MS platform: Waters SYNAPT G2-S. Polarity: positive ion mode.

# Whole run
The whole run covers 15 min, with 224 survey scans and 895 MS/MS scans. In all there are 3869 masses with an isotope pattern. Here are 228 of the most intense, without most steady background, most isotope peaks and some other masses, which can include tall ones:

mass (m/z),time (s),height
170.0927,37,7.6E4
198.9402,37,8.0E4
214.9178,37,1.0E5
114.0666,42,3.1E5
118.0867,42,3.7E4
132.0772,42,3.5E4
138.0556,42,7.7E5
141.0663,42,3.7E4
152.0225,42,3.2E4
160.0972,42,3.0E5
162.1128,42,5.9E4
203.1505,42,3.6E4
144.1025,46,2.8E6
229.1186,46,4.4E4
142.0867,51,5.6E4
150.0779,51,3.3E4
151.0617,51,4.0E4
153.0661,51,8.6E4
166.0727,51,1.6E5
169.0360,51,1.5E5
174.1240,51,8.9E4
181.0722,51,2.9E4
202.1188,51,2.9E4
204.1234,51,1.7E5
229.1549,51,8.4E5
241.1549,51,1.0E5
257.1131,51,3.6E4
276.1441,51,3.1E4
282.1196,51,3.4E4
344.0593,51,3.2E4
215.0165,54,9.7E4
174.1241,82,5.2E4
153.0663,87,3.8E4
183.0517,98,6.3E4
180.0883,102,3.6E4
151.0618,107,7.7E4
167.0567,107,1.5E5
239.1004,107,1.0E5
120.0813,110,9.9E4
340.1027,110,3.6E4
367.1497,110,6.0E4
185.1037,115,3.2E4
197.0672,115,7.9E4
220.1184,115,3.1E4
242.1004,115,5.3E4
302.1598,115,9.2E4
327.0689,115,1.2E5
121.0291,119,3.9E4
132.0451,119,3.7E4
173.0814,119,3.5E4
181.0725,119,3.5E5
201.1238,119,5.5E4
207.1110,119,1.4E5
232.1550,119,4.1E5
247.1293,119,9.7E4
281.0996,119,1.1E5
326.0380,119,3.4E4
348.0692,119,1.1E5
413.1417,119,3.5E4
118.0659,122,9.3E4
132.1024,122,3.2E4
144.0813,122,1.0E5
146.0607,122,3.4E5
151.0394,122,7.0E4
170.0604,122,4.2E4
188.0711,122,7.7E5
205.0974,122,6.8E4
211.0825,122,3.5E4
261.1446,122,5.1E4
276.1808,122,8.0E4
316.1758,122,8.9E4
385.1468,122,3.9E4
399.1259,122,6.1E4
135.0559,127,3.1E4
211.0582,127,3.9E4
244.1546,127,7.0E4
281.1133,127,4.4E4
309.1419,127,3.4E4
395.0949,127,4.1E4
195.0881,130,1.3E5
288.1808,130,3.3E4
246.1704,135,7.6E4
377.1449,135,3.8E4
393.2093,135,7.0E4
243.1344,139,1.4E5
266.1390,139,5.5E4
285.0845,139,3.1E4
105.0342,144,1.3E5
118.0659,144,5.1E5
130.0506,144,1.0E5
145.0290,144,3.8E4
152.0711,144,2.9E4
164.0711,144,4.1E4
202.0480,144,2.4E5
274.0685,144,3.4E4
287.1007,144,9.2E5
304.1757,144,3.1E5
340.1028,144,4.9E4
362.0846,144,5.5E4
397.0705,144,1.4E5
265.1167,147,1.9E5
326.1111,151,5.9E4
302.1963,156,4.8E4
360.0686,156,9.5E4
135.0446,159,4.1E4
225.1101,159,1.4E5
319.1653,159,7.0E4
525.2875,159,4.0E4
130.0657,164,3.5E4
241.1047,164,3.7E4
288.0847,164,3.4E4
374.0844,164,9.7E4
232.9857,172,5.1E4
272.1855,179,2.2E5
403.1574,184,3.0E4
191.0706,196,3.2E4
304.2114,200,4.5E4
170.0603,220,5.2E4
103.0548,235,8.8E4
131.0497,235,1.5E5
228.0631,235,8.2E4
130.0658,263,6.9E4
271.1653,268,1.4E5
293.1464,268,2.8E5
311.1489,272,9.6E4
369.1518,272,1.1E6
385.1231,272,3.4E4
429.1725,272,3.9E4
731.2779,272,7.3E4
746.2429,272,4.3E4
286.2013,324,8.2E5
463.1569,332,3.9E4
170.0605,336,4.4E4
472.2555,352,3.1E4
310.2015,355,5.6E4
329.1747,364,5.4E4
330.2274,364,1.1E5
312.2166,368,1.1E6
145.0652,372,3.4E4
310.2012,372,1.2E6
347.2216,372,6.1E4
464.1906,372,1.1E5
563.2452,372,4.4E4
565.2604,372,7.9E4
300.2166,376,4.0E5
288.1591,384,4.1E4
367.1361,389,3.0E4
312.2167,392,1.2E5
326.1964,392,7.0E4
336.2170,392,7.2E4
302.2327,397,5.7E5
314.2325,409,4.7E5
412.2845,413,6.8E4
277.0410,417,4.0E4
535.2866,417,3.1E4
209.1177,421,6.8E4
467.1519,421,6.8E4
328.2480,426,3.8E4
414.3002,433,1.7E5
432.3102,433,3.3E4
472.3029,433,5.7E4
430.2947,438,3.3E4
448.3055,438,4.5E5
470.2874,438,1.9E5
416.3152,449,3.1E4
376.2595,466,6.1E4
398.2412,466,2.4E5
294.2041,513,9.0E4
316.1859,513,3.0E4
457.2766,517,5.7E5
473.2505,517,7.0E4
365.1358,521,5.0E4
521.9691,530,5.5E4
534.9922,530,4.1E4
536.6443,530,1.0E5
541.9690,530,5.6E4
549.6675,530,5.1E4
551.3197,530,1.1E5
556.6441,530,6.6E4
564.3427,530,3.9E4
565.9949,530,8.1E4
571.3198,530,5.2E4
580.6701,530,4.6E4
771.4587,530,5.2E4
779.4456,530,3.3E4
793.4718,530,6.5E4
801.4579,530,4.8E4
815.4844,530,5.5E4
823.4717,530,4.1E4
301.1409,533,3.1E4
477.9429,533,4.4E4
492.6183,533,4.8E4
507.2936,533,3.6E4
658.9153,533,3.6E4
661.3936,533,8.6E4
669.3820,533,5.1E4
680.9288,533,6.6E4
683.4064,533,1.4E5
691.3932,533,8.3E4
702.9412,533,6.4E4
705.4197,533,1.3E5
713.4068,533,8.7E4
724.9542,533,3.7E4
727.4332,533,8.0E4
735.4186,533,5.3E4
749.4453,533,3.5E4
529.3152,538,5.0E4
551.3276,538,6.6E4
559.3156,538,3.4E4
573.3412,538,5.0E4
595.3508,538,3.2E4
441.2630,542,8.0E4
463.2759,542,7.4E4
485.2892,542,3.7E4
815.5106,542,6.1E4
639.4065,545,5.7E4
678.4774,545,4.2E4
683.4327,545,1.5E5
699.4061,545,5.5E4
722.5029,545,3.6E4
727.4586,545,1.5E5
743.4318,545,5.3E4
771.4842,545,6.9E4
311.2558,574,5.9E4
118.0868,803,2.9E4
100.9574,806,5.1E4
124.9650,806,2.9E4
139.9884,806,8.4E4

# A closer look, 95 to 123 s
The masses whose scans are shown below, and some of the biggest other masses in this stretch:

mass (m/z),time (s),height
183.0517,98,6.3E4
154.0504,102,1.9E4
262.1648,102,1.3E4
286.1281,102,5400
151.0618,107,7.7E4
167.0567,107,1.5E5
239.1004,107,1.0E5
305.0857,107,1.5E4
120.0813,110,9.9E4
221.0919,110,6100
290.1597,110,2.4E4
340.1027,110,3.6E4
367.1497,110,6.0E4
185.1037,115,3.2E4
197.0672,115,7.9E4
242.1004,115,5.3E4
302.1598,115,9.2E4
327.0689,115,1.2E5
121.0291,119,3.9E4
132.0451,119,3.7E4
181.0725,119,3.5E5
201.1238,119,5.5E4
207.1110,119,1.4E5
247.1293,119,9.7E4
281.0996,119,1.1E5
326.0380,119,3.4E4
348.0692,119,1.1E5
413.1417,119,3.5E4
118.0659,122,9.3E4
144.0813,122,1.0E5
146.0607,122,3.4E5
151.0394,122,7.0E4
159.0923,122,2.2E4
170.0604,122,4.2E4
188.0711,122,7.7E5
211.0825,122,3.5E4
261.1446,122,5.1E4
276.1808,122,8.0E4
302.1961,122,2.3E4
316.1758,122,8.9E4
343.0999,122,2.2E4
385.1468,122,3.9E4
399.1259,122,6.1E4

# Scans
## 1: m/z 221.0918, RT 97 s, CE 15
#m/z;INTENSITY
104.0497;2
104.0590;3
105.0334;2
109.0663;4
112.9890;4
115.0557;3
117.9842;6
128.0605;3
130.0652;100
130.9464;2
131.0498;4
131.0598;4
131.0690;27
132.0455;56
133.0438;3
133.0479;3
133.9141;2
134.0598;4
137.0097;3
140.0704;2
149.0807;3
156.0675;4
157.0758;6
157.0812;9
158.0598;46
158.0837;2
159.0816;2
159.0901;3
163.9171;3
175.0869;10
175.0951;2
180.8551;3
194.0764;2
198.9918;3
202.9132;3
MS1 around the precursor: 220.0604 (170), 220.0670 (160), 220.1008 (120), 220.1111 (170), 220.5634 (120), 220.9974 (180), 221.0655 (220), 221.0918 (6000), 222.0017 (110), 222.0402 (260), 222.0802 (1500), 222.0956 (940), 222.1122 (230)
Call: [M+H]+ of C11H12N2O3; best candidate, uncertain: Oxindolylalanine, NC(CC1C(=O)Nc2ccccc21)C(=O)O. Confidence 0.52.
Candidates for C11H12N2O3 [M+H]+, with the chance of each: Oxindolylalanine, NC(CC1C(=O)Nc2ccccc21)C(=O)O, p=0.52; 2-amino-3-(3-hydroxyindol-3-yl)propanoic acid, NC(CC1(O)C=Nc2ccccc21)C(=O)O, p=0.03; NC1CC2(O)C(O)c3ccccc3N2C1=O (in silico), p=0.03; other, p=0.42
Assigned peaks: 175.0869 C10H11N2O+; 158.0598 C10H8NO+; 157.0758 C10H9N2+; 134.0598 C8H8NO+; 132.0455 C8H6NO+; 131.0498 C9H7O+; 130.0652 C9H8N+

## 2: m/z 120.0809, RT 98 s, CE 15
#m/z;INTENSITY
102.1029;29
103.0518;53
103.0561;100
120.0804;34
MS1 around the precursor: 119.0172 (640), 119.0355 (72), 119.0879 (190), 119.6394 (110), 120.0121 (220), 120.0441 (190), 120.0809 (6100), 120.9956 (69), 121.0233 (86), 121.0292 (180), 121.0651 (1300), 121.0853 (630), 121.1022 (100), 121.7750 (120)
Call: Ion formula C8H10N+; adduct and structure open. This scan alone may not settle the call.

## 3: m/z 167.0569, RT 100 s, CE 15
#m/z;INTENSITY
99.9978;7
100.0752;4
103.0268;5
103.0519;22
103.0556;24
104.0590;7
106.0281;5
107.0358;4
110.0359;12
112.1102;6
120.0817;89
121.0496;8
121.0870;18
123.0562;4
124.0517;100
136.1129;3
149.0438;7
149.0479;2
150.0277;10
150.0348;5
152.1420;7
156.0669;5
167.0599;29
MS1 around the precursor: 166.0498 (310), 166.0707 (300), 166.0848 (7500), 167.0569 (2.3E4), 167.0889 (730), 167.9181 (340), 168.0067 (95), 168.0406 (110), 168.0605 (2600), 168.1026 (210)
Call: Ion C6H7N4O2+, likely [M+H]+ of C6H6N4O2; structure open.

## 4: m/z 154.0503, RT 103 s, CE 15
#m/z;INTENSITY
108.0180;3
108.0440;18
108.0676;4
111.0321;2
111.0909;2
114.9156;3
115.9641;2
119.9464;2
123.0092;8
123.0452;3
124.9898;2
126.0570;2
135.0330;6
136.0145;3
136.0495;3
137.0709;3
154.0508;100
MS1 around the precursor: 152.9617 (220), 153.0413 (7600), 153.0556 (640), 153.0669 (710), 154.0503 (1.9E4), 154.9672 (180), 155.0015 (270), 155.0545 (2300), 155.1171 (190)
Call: Ion formula probably C7H8NO3+. Confidence 0.54.
Assigned peaks: 154.0508 C7H8NO3+ precursor; 108.0440 C6H6NO+

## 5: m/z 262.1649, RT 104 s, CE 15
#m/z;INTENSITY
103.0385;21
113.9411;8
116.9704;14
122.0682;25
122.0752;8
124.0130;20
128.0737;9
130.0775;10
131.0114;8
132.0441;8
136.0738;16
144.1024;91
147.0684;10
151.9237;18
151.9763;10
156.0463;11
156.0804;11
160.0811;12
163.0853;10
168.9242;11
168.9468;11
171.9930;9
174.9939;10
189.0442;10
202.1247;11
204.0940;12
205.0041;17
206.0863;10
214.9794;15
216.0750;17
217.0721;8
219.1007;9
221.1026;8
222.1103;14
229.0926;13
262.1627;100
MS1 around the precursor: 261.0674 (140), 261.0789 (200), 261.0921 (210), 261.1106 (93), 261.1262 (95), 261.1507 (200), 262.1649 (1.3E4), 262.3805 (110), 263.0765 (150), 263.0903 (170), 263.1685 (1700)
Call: Small ions: 103.0385 C4H7O3+. Formula: undetermined. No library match.

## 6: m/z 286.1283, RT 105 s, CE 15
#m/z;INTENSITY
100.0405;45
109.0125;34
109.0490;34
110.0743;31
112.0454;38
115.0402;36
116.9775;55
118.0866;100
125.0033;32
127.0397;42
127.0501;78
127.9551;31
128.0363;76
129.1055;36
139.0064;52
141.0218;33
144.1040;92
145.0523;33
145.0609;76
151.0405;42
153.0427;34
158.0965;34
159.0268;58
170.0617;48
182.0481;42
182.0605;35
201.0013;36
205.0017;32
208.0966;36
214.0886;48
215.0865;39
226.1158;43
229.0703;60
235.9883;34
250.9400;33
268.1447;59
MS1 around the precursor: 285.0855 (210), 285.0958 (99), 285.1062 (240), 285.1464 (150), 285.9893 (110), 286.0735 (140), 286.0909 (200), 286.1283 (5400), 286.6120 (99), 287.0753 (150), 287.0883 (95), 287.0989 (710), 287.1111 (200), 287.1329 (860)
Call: Ion formula probably C13H20NO6+. This scan alone may not settle the call. Some main peaks are unassigned, so the spectrum may be mixed.

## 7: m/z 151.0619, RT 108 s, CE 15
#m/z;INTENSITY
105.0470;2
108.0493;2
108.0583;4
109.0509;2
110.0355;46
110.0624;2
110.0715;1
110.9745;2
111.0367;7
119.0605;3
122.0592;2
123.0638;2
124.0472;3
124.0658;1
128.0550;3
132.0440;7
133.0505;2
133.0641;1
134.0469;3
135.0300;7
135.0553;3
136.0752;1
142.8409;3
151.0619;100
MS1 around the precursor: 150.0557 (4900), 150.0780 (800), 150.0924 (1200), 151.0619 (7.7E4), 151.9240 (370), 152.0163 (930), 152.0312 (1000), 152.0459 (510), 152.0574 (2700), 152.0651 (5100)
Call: Ion formula C6H7N4O+; adduct and structure open. Confidence 0.98. Class: Imidazopyrimidines. This scan alone may not settle the call.
Assigned peaks: 151.0619 C6H7N4O+ precursor; 135.0300 C5H3N4O+; 133.0505 C6H5N4+; 110.0355 C4H4N3O+; 109.0509 C4H5N4+

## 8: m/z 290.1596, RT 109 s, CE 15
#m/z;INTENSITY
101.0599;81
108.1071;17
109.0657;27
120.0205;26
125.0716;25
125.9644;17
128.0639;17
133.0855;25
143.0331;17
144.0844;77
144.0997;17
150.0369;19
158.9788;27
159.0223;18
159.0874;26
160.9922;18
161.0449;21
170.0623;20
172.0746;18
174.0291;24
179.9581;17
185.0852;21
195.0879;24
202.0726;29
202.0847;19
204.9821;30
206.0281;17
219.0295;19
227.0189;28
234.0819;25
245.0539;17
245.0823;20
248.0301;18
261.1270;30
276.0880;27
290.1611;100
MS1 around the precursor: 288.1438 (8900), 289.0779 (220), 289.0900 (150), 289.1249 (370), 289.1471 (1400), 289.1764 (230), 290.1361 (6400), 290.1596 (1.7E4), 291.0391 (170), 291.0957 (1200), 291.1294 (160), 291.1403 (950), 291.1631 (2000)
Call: Ion formula probably C13H24NO6+. This scan alone may not settle the call. Some main peaks are unassigned, so the spectrum may be mixed.

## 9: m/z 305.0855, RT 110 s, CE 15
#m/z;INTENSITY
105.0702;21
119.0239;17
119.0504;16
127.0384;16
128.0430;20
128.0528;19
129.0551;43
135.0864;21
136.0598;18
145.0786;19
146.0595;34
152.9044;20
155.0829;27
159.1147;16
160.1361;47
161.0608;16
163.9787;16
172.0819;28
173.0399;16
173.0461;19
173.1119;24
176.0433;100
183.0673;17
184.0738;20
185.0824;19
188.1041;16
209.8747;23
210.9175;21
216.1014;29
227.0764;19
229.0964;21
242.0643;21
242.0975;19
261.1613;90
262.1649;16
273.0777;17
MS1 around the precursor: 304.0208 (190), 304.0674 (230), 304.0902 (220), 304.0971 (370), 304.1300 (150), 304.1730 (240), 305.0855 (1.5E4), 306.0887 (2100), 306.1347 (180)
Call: Neutral losses: C5H7NO3 to 176.0433, C6H8O6 to 129.0551. Small ions: 105.0702 C8H9+. Formula: undetermined. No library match.

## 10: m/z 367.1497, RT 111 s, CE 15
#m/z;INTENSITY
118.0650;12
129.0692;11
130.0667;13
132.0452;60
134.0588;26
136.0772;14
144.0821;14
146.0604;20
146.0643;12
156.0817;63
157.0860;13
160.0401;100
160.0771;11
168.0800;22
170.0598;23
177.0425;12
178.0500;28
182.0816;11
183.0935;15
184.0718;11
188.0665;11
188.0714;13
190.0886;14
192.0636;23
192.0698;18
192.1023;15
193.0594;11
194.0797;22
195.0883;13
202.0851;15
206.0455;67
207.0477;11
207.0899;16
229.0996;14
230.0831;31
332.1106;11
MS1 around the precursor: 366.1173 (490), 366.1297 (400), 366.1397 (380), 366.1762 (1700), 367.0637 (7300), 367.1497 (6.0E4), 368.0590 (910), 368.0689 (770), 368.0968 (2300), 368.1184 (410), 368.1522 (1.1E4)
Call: Ion C17H23N2O7+, likely [M+H]+ of C17H22N2O7; structure open. This scan alone may not settle the call. Confidence 0.83.
Candidates for C17H22N2O7 [M+H]+, with the chance of each: Tryptophan 2-C-mannoside, NC(Cc1c(C2OC(CO)C(O)C(O)C2O)[nH]c2ccccc12)C(=O)O, p=0.09; 1-beta-D-Glucopyranosyl-L-tryptophan, NC(Cc1cn(C2OC(CO)C(O)C(O)C2O)c2ccccc12)C(=O)O, p=0.05; other, p=0.86
Assigned peaks: 332.1106 C17H18NO6+; 230.0831 C13H12NO3+; 206.0455 C10H8NO4+; 202.0851 C12H12NO2+; 194.0797 C10H12NO3+; 193.0594 C9H9N2O3+; 192.1023 C11H14NO2+; 188.0714 C11H10NO2+; 182.0816 C9H12NO3+; 178.0500 C9H8NO3+; 170.0598 C11H8NO+; 168.0800 C12H10N+; 160.0771 C10H10NO+; 160.0401 C9H6NO2+; 156.0817 C11H10N+; 146.0604 C9H8NO+; 144.0821 C10H10N+; 136.0772 C8H10NO+; 134.0588 C8H8NO+; 132.0452 C8H6NO+; 129.0692 C10H9+; 118.0650 C8H8N+

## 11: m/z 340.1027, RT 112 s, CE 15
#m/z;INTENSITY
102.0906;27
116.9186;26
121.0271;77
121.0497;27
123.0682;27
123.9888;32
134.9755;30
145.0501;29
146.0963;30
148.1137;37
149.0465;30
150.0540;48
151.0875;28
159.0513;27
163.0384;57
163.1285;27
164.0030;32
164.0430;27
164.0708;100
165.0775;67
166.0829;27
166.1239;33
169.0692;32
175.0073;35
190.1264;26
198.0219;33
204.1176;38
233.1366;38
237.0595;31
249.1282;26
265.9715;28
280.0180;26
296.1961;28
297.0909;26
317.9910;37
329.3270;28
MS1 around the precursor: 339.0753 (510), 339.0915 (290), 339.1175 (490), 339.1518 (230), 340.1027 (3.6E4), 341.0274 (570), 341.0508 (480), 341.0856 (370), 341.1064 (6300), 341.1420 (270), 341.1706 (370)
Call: Ion formula probably C15H18NO8+. This scan alone may not settle the call.

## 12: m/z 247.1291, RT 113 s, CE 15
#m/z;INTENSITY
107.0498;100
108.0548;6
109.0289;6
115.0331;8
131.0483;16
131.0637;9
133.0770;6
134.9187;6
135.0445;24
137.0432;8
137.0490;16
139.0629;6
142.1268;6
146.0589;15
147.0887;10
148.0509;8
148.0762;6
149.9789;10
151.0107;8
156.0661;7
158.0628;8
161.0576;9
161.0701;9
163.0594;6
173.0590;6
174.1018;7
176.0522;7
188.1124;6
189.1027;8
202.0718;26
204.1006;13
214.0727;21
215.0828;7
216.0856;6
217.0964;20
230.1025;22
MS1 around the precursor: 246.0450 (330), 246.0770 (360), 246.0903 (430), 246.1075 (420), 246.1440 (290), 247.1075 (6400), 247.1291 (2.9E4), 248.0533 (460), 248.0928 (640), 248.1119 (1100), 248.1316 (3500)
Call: Ion formula probably C10H19N2O5+. This scan alone may not settle the call. Confidence 0.67.
Assigned peaks: 230.1025 C10H16NO5+; 216.0856 C9H14NO5+; 202.0718 C8H12NO5+; 163.0594 C6H11O5+; 161.0701 C9H9N2O+; 156.0661 C7H10NO3+; 148.0762 C9H10NO+; 146.0589 C9H8NO+; 137.0432 C4H9O5+; 135.0445 C8H7O2+; 133.0770 C8H9N2+; 131.0483 C9H7O+; 109.0289 C6H5O2+; 107.0498 C7H7O+

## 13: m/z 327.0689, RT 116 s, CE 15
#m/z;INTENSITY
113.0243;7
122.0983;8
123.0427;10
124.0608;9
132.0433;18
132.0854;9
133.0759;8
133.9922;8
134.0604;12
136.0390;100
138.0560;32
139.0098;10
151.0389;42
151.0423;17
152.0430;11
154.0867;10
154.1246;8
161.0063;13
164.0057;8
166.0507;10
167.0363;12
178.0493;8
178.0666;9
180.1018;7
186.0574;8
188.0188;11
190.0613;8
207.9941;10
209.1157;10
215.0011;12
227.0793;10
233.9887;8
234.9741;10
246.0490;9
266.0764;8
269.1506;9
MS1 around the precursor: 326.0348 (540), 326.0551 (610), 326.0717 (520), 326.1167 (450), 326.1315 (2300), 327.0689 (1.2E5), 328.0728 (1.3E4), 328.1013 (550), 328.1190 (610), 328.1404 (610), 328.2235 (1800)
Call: Neutral losses: C6H8O6 to 151.0389. Small ions: 138.0560 C7H8NO2+, 113.0243 C5H5O3+. Formula: undetermined. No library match.

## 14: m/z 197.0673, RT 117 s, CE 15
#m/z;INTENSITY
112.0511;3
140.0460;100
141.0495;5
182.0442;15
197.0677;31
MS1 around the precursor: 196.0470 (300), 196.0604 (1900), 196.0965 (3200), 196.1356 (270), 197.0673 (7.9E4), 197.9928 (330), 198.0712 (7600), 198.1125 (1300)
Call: [M+H]+ of C7H8N4O3; best candidate, uncertain: 1,7-dimethyluric acid, Cn1c(=O)[nH]c2[nH]c(=O)n(C)c2c1=O. Confidence 0.59. Class: Imidazopyrimidines.
Candidates for C7H8N4O3 [M+H]+, with the chance of each: 1,7-dimethyluric acid, Cn1c(=O)[nH]c2[nH]c(=O)n(C)c2c1=O, p=0.59; 6,8-dihydroxy-3,7-dimethylpurin-2-one, Cn1c(=O)[nH]c(=O)c2c1[nH]c(=O)n2C, p=0.03; other, p=0.38
Assigned peaks: 197.0677 C7H9N4O3+ precursor; 140.0460 C5H6N3O2+

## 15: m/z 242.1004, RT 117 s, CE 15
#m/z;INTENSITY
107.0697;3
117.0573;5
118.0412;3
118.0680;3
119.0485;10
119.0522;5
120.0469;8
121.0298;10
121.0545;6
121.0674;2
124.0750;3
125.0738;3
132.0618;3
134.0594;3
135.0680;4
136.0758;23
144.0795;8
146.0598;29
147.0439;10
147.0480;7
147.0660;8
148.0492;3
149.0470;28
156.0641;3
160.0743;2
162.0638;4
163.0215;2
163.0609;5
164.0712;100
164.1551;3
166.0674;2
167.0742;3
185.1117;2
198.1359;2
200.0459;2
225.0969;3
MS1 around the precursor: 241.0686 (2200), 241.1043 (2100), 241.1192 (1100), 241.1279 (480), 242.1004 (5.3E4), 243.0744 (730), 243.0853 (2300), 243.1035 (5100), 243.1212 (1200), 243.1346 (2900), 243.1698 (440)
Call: Likely pantothenic acid, CC(C)(CO)C(O)C(=O)NCCC(=O)O (C9H17NO5, [M+Na]+). This ion alone may not settle the call. Confidence 0.71.
Assigned peaks: 164.0712 C9H10NO2+; 163.0609 C6H11O5+; 147.0439 C9H7O2+; 146.0598 C9H8NO+; 136.0758 C8H10NO+; 121.0298 C7H5O2+; 119.0485 C8H7O+

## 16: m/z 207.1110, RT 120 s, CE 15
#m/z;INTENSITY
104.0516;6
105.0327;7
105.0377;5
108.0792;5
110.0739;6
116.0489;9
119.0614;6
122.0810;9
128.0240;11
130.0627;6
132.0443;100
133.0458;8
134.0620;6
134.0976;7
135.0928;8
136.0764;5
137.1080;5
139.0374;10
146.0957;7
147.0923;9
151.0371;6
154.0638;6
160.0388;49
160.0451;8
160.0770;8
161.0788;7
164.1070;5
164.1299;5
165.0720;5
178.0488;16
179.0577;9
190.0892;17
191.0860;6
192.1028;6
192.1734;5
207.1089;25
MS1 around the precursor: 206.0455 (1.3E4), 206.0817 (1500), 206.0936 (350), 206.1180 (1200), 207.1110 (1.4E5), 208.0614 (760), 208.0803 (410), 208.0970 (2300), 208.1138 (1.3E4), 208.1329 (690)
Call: Small ions: 137.1080 C8H13N2+. Ranked ion formulas (unconfirmed): C11H15N2O2+, score 0.13. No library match.

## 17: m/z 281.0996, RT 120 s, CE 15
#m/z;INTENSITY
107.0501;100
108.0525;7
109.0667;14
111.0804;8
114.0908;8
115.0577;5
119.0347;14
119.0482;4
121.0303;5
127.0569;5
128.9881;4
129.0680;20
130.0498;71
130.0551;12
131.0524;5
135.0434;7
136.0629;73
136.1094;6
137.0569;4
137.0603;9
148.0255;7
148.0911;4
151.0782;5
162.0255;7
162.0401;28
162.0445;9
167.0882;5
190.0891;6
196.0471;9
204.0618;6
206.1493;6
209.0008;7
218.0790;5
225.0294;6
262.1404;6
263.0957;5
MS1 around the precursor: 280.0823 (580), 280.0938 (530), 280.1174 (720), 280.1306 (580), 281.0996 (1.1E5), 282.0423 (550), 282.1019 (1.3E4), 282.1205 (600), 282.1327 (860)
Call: Ion C10H13N6O4+, likely [M+H]+ of C10H12N6O4; structure open. This scan alone may not settle the call. Confidence 0.73.
Candidates for C10H12N6O4 [M+H]+, with the chance of each: 3-hydroxy-2-(7H-purin-6-ylcarbamoylamino)butanoic acid, CC(O)C(NC(=O)Nc1ncnc2nc[nH]c12)C(=O)O, p=0.15; other, p=0.85
Assigned peaks: 196.0471 C6H6N5O3+; 162.0401 C6H4N5O+; 136.0629 C5H6N5+; 130.0498 C5H8NO3+

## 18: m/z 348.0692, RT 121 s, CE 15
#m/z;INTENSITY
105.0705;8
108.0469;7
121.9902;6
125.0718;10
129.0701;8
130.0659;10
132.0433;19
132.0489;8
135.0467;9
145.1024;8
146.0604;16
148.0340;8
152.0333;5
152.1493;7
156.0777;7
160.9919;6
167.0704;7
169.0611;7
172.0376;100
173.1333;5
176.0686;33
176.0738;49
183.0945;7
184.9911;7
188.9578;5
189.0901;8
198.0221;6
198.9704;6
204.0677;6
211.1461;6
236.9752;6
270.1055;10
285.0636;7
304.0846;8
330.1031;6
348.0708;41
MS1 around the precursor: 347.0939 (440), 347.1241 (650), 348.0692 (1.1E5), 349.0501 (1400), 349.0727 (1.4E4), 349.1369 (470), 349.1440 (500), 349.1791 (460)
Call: Ion C14H15NNaO8+, likely [M+Na]+ of C14H15NO8; structure open. Confidence 0.72. Class: Organooxygen compounds. This scan alone may not settle the call.
Assigned peaks: 348.0708 C14H15NNaO8+ precursor; 176.0686 C8H11NNaO2+; 172.0376 C8H7NNaO2+; 169.0611 C10H10NaO+; 167.0704 C9H11O3+; 156.0777 C9H11NNa+; 146.0604 C9H8NO+; 145.1024 C11H13+; 130.0659 C9H8N+; 129.0701 C10H9+; 105.0705 C8H9+

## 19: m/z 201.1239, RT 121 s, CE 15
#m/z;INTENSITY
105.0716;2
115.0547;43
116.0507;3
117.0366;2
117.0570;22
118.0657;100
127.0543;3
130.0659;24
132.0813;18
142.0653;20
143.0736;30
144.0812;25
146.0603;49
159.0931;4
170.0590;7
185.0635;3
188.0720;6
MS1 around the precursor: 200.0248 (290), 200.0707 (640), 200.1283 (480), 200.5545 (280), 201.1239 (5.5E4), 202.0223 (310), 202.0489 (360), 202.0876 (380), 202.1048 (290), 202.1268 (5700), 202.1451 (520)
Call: Ranked ion formulas (unconfirmed): C9H17N2O3+, score 0.25. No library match.

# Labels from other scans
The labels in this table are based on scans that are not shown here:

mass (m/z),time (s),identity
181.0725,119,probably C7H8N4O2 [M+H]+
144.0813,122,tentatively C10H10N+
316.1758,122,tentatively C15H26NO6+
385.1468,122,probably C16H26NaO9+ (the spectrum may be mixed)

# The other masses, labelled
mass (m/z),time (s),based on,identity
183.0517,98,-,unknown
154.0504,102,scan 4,tentatively C7H8NO3+
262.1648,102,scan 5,unknown
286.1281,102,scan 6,tentatively C13H20NO6+ (the spectrum may be mixed)
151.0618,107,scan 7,probably C6H7N4O+
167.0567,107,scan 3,probably C6H6N4O2 [M+H]+
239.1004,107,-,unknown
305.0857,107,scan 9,unknown
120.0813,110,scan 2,probably C8H10N+
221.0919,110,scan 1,"tentatively Oxindolylalanine, C11H12N2O3 [M+H]+"
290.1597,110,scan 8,tentatively C13H24NO6+ (the spectrum may be mixed)
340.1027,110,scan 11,tentatively C15H18NO8+
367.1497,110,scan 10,probably C17H22N2O7 [M+H]+
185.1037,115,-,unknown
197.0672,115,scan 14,"tentatively 1,7-dimethyluric acid, C7H8N4O3 [M+H]+"
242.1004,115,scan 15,"likely pantothenic acid, C9H17NO5 [M+Na]+"
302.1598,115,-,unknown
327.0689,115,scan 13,unknown
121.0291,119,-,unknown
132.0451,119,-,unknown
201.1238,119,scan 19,unknown
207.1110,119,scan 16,unknown
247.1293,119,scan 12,tentatively C10H19N2O5+
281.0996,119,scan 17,probably C10H12N6O4 [M+H]+
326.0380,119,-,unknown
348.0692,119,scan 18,probably C14H15NO8 [M+Na]+
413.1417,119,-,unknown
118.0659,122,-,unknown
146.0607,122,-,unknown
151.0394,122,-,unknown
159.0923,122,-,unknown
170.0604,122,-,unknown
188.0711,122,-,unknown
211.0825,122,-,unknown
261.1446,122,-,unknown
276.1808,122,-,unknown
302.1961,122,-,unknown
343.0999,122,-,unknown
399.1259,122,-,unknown